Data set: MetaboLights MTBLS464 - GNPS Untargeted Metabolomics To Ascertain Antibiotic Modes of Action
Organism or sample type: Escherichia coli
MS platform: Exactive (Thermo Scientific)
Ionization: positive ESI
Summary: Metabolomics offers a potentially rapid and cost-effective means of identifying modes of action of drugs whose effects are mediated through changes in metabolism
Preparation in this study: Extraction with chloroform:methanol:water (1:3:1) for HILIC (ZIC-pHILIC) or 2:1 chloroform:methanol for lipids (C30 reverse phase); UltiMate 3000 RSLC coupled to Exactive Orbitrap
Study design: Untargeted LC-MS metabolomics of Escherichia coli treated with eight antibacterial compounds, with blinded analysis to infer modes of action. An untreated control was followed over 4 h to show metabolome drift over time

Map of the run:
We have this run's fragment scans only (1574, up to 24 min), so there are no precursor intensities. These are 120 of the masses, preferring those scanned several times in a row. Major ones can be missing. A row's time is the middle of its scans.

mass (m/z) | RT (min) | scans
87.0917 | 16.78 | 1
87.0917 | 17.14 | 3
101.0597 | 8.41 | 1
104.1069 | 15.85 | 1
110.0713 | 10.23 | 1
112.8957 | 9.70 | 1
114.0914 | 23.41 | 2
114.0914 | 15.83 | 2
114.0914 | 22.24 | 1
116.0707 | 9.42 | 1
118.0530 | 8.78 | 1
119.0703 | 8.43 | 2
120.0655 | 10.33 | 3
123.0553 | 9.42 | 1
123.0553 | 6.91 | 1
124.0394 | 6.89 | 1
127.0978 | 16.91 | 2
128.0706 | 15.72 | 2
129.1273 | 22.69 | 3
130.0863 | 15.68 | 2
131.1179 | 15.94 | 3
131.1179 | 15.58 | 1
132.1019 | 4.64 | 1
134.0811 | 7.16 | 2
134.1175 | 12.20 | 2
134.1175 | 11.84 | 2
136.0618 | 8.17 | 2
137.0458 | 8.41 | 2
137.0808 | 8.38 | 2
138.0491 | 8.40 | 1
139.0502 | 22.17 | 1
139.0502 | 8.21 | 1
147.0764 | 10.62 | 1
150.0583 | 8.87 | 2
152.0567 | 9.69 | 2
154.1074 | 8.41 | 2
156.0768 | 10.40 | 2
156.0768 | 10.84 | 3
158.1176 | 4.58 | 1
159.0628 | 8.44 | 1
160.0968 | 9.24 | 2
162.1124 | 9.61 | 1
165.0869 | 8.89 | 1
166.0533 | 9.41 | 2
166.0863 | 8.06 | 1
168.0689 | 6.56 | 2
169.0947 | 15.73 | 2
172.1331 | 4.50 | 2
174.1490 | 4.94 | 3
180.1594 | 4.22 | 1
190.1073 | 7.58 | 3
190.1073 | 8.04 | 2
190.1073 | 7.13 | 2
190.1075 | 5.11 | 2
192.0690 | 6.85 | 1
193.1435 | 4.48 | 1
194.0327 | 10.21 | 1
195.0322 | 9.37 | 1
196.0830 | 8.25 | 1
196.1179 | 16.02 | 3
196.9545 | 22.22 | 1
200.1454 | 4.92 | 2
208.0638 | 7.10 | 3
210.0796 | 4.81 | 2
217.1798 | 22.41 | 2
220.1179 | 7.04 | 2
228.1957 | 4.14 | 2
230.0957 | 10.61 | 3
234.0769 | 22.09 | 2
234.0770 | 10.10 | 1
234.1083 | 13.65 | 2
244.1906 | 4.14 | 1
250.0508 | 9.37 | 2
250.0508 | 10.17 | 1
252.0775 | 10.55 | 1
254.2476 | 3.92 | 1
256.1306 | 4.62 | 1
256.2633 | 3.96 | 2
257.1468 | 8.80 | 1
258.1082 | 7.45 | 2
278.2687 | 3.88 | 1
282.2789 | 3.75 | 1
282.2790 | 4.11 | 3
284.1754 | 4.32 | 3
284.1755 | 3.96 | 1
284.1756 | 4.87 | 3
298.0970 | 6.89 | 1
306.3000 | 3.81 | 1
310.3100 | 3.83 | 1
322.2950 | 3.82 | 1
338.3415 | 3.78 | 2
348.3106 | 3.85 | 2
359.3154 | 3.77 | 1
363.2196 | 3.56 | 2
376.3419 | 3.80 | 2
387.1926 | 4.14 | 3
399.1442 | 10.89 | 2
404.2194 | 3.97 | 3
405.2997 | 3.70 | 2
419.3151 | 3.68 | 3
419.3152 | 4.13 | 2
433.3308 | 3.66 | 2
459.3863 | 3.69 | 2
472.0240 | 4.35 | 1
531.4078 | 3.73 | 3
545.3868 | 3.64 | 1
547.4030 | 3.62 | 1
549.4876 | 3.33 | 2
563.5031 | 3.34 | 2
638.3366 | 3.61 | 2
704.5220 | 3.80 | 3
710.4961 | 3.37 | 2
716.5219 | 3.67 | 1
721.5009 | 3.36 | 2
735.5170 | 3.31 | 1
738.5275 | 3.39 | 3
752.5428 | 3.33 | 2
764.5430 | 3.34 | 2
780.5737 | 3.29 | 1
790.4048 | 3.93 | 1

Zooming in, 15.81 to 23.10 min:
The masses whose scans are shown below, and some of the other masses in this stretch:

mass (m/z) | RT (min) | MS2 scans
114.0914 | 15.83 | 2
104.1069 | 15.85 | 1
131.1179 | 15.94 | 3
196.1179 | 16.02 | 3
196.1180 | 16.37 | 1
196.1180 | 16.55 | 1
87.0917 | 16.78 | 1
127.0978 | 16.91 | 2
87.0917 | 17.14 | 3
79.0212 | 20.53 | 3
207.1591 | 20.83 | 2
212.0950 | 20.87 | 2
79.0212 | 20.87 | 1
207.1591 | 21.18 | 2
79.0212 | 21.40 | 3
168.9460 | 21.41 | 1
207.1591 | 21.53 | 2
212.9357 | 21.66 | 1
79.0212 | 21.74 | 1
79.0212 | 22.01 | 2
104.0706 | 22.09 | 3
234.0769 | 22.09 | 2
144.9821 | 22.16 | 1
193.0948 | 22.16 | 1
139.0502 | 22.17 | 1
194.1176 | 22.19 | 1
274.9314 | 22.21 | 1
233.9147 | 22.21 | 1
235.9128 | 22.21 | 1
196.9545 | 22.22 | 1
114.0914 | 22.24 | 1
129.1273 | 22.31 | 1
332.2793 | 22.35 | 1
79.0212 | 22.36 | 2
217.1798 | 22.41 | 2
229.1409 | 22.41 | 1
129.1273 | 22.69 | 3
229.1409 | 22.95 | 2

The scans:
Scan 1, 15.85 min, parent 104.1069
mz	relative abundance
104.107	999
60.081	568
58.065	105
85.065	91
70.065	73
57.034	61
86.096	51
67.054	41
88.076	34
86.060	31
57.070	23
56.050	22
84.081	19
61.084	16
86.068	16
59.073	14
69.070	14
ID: Ion formula C5H14NO+; adduct and structure open.
Peaks: 57.034 C3H5O+; 58.065 C3H8N+ (loss of C2H6O); 60.081 C3H10N+ (loss of C2H4O); 70.065 C4H8N+; 86.096 C5H12N+ (loss of H2O); 88.076 C4H10NO+ (loss of CH4); 104.107 precursor

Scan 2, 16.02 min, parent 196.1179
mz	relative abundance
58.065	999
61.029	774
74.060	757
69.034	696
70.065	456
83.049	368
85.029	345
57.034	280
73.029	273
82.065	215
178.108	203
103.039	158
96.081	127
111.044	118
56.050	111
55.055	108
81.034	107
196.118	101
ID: meglumine, C7H17NO5, [M+H]+, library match (level 2). SMILES CNCC(O)C(O)C(O)C(O)CO.
Peaks: 55.055 C4H7+; 56.050 C3H6N+; 57.034 C3H5O+; 58.065 C3H8N+; 61.029 C2H5O2+; 69.034 C4H5O+; 70.065 C4H8N+; 73.029 C3H5O2+; 74.060 C3H8NO+; 81.034 C5H5O+; 82.065 C5H8N+; 83.049 C5H7O+; 85.029 C4H5O2+; 96.081 C6H10N+; 103.039 C4H7O3+; 111.044 C6H7O2+; 178.108 C7H16NO4+ (loss of H2O); 196.118 precursor

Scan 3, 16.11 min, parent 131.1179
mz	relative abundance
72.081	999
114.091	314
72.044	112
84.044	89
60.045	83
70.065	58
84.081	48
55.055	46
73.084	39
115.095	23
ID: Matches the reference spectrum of N-acetylputrescine. Formula C6H14N2O, ion [M+H]+, structure C(C)(=O)NCCCCN.
Peaks: 55.055 C4H7+ (loss of C2H8N2O); 60.045 C2H6NO+ (loss of C4H9N); 72.044 C3H6NO+ (loss of C3H9N); 72.081 C4H10N+ (piece *CCCCN); 114.091 C6H12NO+ (loss of NH3)

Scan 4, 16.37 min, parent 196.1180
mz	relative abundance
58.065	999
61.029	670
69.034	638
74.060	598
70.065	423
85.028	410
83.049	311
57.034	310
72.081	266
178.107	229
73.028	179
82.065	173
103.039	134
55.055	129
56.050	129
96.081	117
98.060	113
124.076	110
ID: Putatively meglumine (C7H17NO5, [M+H]+): CNCC(O)C(O)C(O)C(O)CO.
Peaks: 55.055 C4H7+; 56.050 C3H6N+; 57.034 C3H5O+; 58.065 C3H8N+; 61.029 C2H5O2+; 69.034 C4H5O+; 70.065 C4H8N+; 73.028 C3H5O2+; 74.060 C3H8NO+; 82.065 C5H8N+; 83.049 C5H7O+; 85.028 C4H5O2+; 96.081 C6H10N+; 98.060 C5H8NO+; 103.039 C4H7O3+; 124.076 C7H10NO+; 178.107 C7H16NO4+ (loss of H2O)

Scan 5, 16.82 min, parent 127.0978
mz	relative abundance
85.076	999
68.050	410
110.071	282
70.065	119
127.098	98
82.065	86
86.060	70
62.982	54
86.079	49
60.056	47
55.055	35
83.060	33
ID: Likely formula C5H10N4 ([M+H]+, ion C5H11N4+). Class: Organonitrogen compounds.
Candidates for C5H10N4 [M+H]+, with the chance of each: 2-(3-cyanopropyl)guanidine, N#CCCCN=C(N)N, p=49%; 5,6-dihydro-1H-pyridazine-2-carboximidamide, N=C(N)N1C=CCCN1, p=4%; none of these, p=47%
Peaks: 68.050 C4H6N+ (loss of CH5N3); 70.065 C4H8N+ (loss of CH3N3); 85.076 C4H9N2+ (loss of CH2N2); 110.071 C5H8N3+ (loss of NH3); 127.098 precursor

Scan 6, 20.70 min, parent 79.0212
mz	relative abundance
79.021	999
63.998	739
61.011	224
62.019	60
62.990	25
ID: [M+H]+ of C2H6OS; probably Dimethyl sulfoxide, C[S+](C)[O-] or a near isomer.
Candidates for C2H6OS [M+H]+, with the chance of each: Dimethyl sulfoxide, C[S+](C)[O-], p=45%; none of these, p=55%
Peaks: 61.011 C2H5S+ (loss of H2O); 79.021 precursor

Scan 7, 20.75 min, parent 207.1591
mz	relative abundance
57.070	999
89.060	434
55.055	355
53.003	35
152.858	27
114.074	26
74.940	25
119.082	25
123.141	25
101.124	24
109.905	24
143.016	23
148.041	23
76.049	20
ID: [M+H]+ of C10H22O4; best candidate, uncertain: Triethylene glycol monobutyl ether, CCCCOCCOCCOCCO. Class: Organooxygen compounds.
Candidates for C10H22O4 [M+H]+, with the chance of each: Triethylene glycol monobutyl ether, CCCCOCCOCCOCCO, p=57%; none of these, p=43%
Peaks: 55.055 C4H7+; 57.070 C4H9+; 89.060 C4H9O2+

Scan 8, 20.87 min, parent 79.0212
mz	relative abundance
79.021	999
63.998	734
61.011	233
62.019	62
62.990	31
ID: [M+H]+ of C2H6OS; probably Dimethyl sulfoxide, C[S+](C)[O-] or a near isomer.
Candidates for C2H6OS [M+H]+, with the chance of each: Dimethyl sulfoxide, C[S+](C)[O-], p=39%; none of these, p=61%
Peaks: 61.011 C2H5S+ (loss of H2O); 62.990 CH3OS+ (loss of CH4); 79.021 precursor

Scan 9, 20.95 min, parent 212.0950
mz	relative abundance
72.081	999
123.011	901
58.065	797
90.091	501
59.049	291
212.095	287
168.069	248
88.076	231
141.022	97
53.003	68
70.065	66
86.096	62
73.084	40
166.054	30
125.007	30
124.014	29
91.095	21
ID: Ion formula C7H18NO4S+; adduct and structure open.
Peaks: 53.003 C3HO+; 58.065 C3H8N+; 59.049 C3H7O+; 70.065 C4H8N+; 72.081 C4H10N+; 86.096 C5H12N+; 88.076 C4H10NO+; 90.091 C4H12NO+; 123.011 C3H7O3S+ (loss of C4H11NO); 141.022 C3H9O4S+ (loss of C4H9N); 168.069 C5H14NO3S+ (loss of C2H4O); 212.095 precursor

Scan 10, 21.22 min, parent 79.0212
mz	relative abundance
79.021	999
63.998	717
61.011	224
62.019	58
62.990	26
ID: [M+H]+ of C2H6OS; probably Dimethyl sulfoxide, C[S+](C)[O-] or a near isomer.
Candidates for C2H6OS [M+H]+, with the chance of each: Dimethyl sulfoxide, C[S+](C)[O-], p=39%; none of these, p=61%
Peaks: 61.011 C2H5S+ (loss of H2O); 79.021 precursor

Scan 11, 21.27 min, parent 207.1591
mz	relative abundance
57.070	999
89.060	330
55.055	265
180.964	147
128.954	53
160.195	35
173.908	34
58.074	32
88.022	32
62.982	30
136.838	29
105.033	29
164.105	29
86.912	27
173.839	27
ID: [M+H]+ of C10H22O4; best candidate, uncertain: Triethylene glycol monobutyl ether, CCCCOCCOCCOCCO.
Candidates for C10H22O4 [M+H]+, with the chance of each: Triethylene glycol monobutyl ether, CCCCOCCOCCOCCO, p=56%; none of these, p=44%
Peaks: 55.055 C4H7+; 57.070 C4H9+; 89.060 C4H9O2+

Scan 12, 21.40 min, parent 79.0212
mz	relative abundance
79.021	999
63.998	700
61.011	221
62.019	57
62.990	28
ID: [M+H]+ of C2H6OS; probably Dimethyl sulfoxide, C[S+](C)[O-] or a near isomer.
Candidates for C2H6OS [M+H]+, with the chance of each: Dimethyl sulfoxide, C[S+](C)[O-], p=45%; none of these, p=55%
Peaks: 61.011 C2H5S+ (loss of H2O); 62.990 CH3OS+ (loss of CH4); 79.021 precursor

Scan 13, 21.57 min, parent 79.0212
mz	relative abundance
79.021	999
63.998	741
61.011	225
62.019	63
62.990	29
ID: [M+H]+ of C2H6OS; probably Dimethyl sulfoxide, C[S+](C)[O-] or a near isomer.
Candidates for C2H6OS [M+H]+, with the chance of each: Dimethyl sulfoxide, C[S+](C)[O-], p=45%; none of these, p=55%
Peaks: 61.011 C2H5S+ (loss of H2O); 79.021 precursor

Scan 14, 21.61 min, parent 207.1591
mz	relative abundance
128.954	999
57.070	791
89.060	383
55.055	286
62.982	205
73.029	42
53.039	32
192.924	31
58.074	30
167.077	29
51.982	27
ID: Ion formula C10H23O4+; adduct and structure open. Class: Organooxygen compounds.
Peaks: 55.055 C4H7+; 57.070 C4H9+; 73.029 C3H5O2+; 89.060 C4H9O2+

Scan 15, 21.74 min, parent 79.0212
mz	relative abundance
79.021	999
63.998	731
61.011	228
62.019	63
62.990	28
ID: [M+H]+ of C2H6OS; probably Dimethyl sulfoxide, C[S+](C)[O-] or a near isomer.
Candidates for C2H6OS [M+H]+, with the chance of each: Dimethyl sulfoxide, C[S+](C)[O-], p=45%; none of these, p=55%
Peaks: 61.011 C2H5S+ (loss of H2O); 79.021 precursor

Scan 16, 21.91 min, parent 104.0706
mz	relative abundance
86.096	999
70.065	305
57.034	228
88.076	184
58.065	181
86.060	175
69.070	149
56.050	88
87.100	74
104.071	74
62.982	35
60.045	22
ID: Likely formula C4H9NO2 ([M+H]+, ion C4H10NO2+).

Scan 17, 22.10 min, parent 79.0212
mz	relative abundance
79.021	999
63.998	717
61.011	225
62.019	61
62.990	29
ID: [M+H]+ of C2H6OS; probably Dimethyl sulfoxide, C[S+](C)[O-] or a near isomer.
Candidates for C2H6OS [M+H]+, with the chance of each: Dimethyl sulfoxide, C[S+](C)[O-], p=45%; none of these, p=55%
Peaks: 61.011 C2H5S+ (loss of H2O); 62.990 CH3OS+ (loss of CH4); 79.021 precursor

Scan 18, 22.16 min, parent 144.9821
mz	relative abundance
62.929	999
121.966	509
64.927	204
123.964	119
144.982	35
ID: Likely inorganic or metal-containing ion.

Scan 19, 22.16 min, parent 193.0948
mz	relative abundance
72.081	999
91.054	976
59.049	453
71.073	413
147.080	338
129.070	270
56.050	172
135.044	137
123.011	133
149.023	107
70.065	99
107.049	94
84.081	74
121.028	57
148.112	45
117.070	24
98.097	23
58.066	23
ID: Likely formula C8H14N2O2 ([M+Na]+, ion C8H14N2NaO2+). Class: Carboxylic acids and derivatives. Another ion of the same compound would help confirm this.
Peaks: 56.050 C3H6N+; 59.049 C3H7O+; 70.065 C4H8N+; 72.081 C4H10N+; 84.081 C5H10N+; 91.054 C7H7+; 107.049 C7H7O+

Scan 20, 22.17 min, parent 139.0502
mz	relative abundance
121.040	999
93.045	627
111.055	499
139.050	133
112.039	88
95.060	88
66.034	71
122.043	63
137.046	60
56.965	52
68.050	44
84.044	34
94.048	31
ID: Likely formula C6H6N2O2 ([M+H]+, ion C6H7N2O2+).
Candidates for C6H6N2O2 [M+H]+, with the chance of each: Urocanic acid, O=C(O)C=Cc1cnc[nH]1, p=33%; 2-(1H-pyrimidin-6-ylidene)acetic acid, O=C(O)C=C1C=CN=CN1, p=9%; 2-aminonicotinic acid, Nc1ncccc1C(=O)O, p=5%; none of these, p=53%
Peaks: 66.034 C4H4N+ (loss of C2H3NO2); 68.050 C4H6N+ (loss of C2HNO2); 93.045 C5H5N2+ (loss of CH2O2); 95.060 C5H7N2+ (loss of CO2); 111.055 C5H7N2O+ (loss of CO); 112.039 C5H6NO2+ (loss of HCN); 121.040 C6H5N2O+ (loss of H2O)

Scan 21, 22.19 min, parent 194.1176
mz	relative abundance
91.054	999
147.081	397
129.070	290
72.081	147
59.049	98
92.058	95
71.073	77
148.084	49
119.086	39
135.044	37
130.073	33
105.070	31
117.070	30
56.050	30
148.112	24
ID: Likely formula C11H15NO2 ([M+H]+, ion C11H16NO2+).
Peaks: 59.049 C3H7O+; 72.081 C4H10N+; 91.054 C7H7+; 129.070 C10H9+; 147.081 C10H11O+ (loss of CH5NO)

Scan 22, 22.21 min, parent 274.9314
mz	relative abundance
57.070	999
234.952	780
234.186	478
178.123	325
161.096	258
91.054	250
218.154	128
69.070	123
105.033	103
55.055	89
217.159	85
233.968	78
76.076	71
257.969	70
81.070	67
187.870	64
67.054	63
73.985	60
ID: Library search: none. Formula: undetermined. By mass alone: 69.070 C5H9+, 67.054 C5H7+, 57.070 C4H9+, 55.055 C4H7+.

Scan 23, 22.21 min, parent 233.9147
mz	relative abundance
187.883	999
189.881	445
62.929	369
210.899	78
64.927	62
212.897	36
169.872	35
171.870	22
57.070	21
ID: Likely inorganic or metal-containing ion.

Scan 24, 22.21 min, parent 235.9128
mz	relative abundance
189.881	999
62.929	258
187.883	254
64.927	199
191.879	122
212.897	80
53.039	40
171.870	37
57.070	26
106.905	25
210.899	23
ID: Likely inorganic or metal-containing ion.

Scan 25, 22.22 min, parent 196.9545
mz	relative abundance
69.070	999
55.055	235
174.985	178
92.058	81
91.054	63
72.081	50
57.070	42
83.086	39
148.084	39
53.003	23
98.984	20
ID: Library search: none. Formula: undetermined.

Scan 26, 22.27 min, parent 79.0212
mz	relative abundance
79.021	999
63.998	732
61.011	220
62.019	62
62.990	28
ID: [M+H]+ of C2H6OS; probably Dimethyl sulfoxide, C[S+](C)[O-] or a near isomer.
Candidates for C2H6OS [M+H]+, with the chance of each: Dimethyl sulfoxide, C[S+](C)[O-], p=45%; none of these, p=55%
Peaks: 61.011 C2H5S+ (loss of H2O); 79.021 precursor

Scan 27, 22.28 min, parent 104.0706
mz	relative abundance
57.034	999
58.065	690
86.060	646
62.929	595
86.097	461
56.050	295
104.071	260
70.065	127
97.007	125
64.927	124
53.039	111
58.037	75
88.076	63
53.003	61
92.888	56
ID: [M+H]+ of C4H9NO2; probably 3-aminoisobutanoic acid, CC(CN)C(=O)O or a near isomer. Class: Carboxylic acids and derivatives.
Candidates for C4H9NO2 [M+H]+, with the chance of each: 3-aminoisobutanoic acid, CC(CN)C(=O)O, p=45%; none of these, p=55%
Peaks: 53.003 C3HO+; 56.050 C3H6N+ (loss of CH4O2); 57.034 C3H5O+ (loss of CH5NO); 58.065 C3H8N+ (loss of CH2O2); 86.060 C4H8NO+ (loss of H2O); 104.071 precursor

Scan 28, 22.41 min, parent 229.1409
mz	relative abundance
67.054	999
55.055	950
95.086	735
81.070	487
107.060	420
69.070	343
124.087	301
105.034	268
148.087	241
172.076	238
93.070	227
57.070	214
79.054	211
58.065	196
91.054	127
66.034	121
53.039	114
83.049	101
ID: Best structure, with high confidence: Triethylene glycol monobutyl ether, CCCCOCCOCCOCCO (C10H22O4, [M+Na]+). Another ion of the same compound would help confirm this.
Peaks: 53.039 C4H5+; 55.055 C4H7+; 57.070 C4H9+ (piece *CCCC); 67.054 C5H7+; 69.070 C5H9+; 79.054 C6H7+; 81.070 C6H9+; 83.049 C5H7O+; 91.054 C7H7+; 93.070 C7H9+; 95.086 C7H11+

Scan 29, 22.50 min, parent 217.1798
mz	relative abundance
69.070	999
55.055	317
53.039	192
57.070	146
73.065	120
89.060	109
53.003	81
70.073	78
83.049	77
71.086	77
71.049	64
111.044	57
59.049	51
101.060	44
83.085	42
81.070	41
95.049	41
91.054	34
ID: Likely formula C12H24O3 ([M+H]+, ion C12H25O3+).
Candidates for C12H24O3 [M+H]+, with the chance of each: CC(C)C(=O)OCC(C)(C)C(O)C(C)C, p=28%; (1-hydroxy-2,2,4-trimethylpentan-3-yl) 2-methylpropanoate, CC(C)C(=O)OC(C(C)C)C(C)(C)CO, p=7%; 3-hydroxy-2,4,4-trimethylpentyl 2-methylpropanoate, CC(C)C(=O)OCC(C)C(O)C(C)(C)C, p=3%; CC(C)C(=O)OC(C(C)CO)C(C)(C)C, p=3%; none of these, p=59%
Peaks: 53.003 C3HO+; 53.039 C4H5+; 55.055 C4H7+; 57.070 C4H9+; 59.049 C3H7O+; 69.070 C5H9+; 71.049 C4H7O+; 71.086 C5H11+; 73.065 C4H9O+; 81.070 C6H9+; 83.049 C5H7O+; 83.085 C6H11+; 95.049 C6H7O+; 101.060 C5H9O2+

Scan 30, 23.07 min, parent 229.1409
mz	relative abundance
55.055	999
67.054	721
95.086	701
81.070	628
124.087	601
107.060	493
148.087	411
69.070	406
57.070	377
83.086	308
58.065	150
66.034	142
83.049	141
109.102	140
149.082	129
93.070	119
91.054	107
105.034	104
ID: Best structure, with high confidence: Triethylene glycol monobutyl ether, CCCCOCCOCCOCCO (C10H22O4, [M+Na]+). Another ion of the same compound would help confirm this.
Peaks: 55.055 C4H7+; 57.070 C4H9+ (piece *CCCC); 67.054 C5H7+; 69.070 C5H9+; 81.070 C6H9+; 83.049 C5H7O+; 83.086 C6H11+; 91.054 C7H7+; 93.070 C7H9+; 95.086 C7H11+; 109.102 C8H13+; 149.082 C6H13O4+ (piece *OCCOCCOCCO)

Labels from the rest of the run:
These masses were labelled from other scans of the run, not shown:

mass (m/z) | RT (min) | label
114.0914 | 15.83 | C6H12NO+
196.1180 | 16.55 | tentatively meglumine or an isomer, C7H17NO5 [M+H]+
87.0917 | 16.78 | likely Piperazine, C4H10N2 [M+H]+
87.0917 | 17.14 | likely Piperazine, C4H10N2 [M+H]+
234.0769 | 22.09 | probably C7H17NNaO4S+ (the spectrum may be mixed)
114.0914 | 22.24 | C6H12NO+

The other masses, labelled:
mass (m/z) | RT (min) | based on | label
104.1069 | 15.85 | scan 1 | C5H14NO+
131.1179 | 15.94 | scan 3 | putatively N-acetylputrescine, C6H14N2O [M+H]+
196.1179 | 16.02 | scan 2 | putatively meglumine, C7H17NO5 [M+H]+
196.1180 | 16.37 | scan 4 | putatively meglumine, C7H17NO5 [M+H]+
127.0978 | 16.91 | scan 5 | probably C5H10N4 [M+H]+
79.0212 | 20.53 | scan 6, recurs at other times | likely Dimethyl sulfoxide or an isomer, C2H6OS [M+H]+, usually a lab contaminant (perhaps background, or a peak's tail)
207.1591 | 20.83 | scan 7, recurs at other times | tentatively Triethylene glycol monobutyl ether, C10H22O4 [M+H]+, usually a lab contaminant (perhaps background, or a peak's tail)
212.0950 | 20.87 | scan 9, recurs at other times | C7H18NO4S+ (perhaps background, or a peak's tail)
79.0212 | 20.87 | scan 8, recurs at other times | likely Dimethyl sulfoxide or an isomer, C2H6OS [M+H]+, usually a lab contaminant (perhaps background, or a peak's tail)
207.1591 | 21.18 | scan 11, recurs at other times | tentatively Triethylene glycol monobutyl ether, C10H22O4 [M+H]+, usually a lab contaminant (perhaps background, or a peak's tail)
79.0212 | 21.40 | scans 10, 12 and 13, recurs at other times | likely Dimethyl sulfoxide or an isomer, C2H6OS [M+H]+, usually a lab contaminant (perhaps background, or a peak's tail)
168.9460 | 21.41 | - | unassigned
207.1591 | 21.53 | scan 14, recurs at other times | C10H23O4+ (perhaps background, or a peak's tail)
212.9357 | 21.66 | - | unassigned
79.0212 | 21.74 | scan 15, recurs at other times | likely Dimethyl sulfoxide or an isomer, C2H6OS [M+H]+, usually a lab contaminant (perhaps background, or a peak's tail)
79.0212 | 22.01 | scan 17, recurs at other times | likely Dimethyl sulfoxide or an isomer, C2H6OS [M+H]+, usually a lab contaminant (perhaps background, or a peak's tail)
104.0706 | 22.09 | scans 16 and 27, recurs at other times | likely 3-aminoisobutanoic acid or an isomer, C4H9NO2 [M+H]+ (perhaps background, or a peak's tail)
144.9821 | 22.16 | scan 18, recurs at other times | probably an inorganic or metal-containing ion (perhaps background, or a peak's tail)
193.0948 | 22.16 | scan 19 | probably C8H14N2O2 [M+Na]+
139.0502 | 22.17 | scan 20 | probably C6H6N2O2 [M+H]+
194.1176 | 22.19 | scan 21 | probably C11H15NO2 [M+H]+
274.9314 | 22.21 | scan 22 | unassigned
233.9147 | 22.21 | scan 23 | probably an inorganic or metal-containing ion
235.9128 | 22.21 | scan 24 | probably an inorganic or metal-containing ion
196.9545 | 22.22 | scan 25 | unassigned
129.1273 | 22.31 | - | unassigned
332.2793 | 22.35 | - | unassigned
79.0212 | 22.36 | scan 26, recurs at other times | likely Dimethyl sulfoxide or an isomer, C2H6OS [M+H]+, usually a lab contaminant (perhaps background, or a peak's tail)
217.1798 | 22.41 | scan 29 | probably C12H24O3 [M+H]+
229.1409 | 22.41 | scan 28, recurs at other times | likely Triethylene glycol monobutyl ether, C10H22O4 [M+Na]+, usually a lab contaminant (perhaps background, or a peak's tail)
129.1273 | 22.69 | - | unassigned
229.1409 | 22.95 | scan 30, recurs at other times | likely Triethylene glycol monobutyl ether, C10H22O4 [M+Na]+, usually a lab contaminant (perhaps background, or a peak's tail)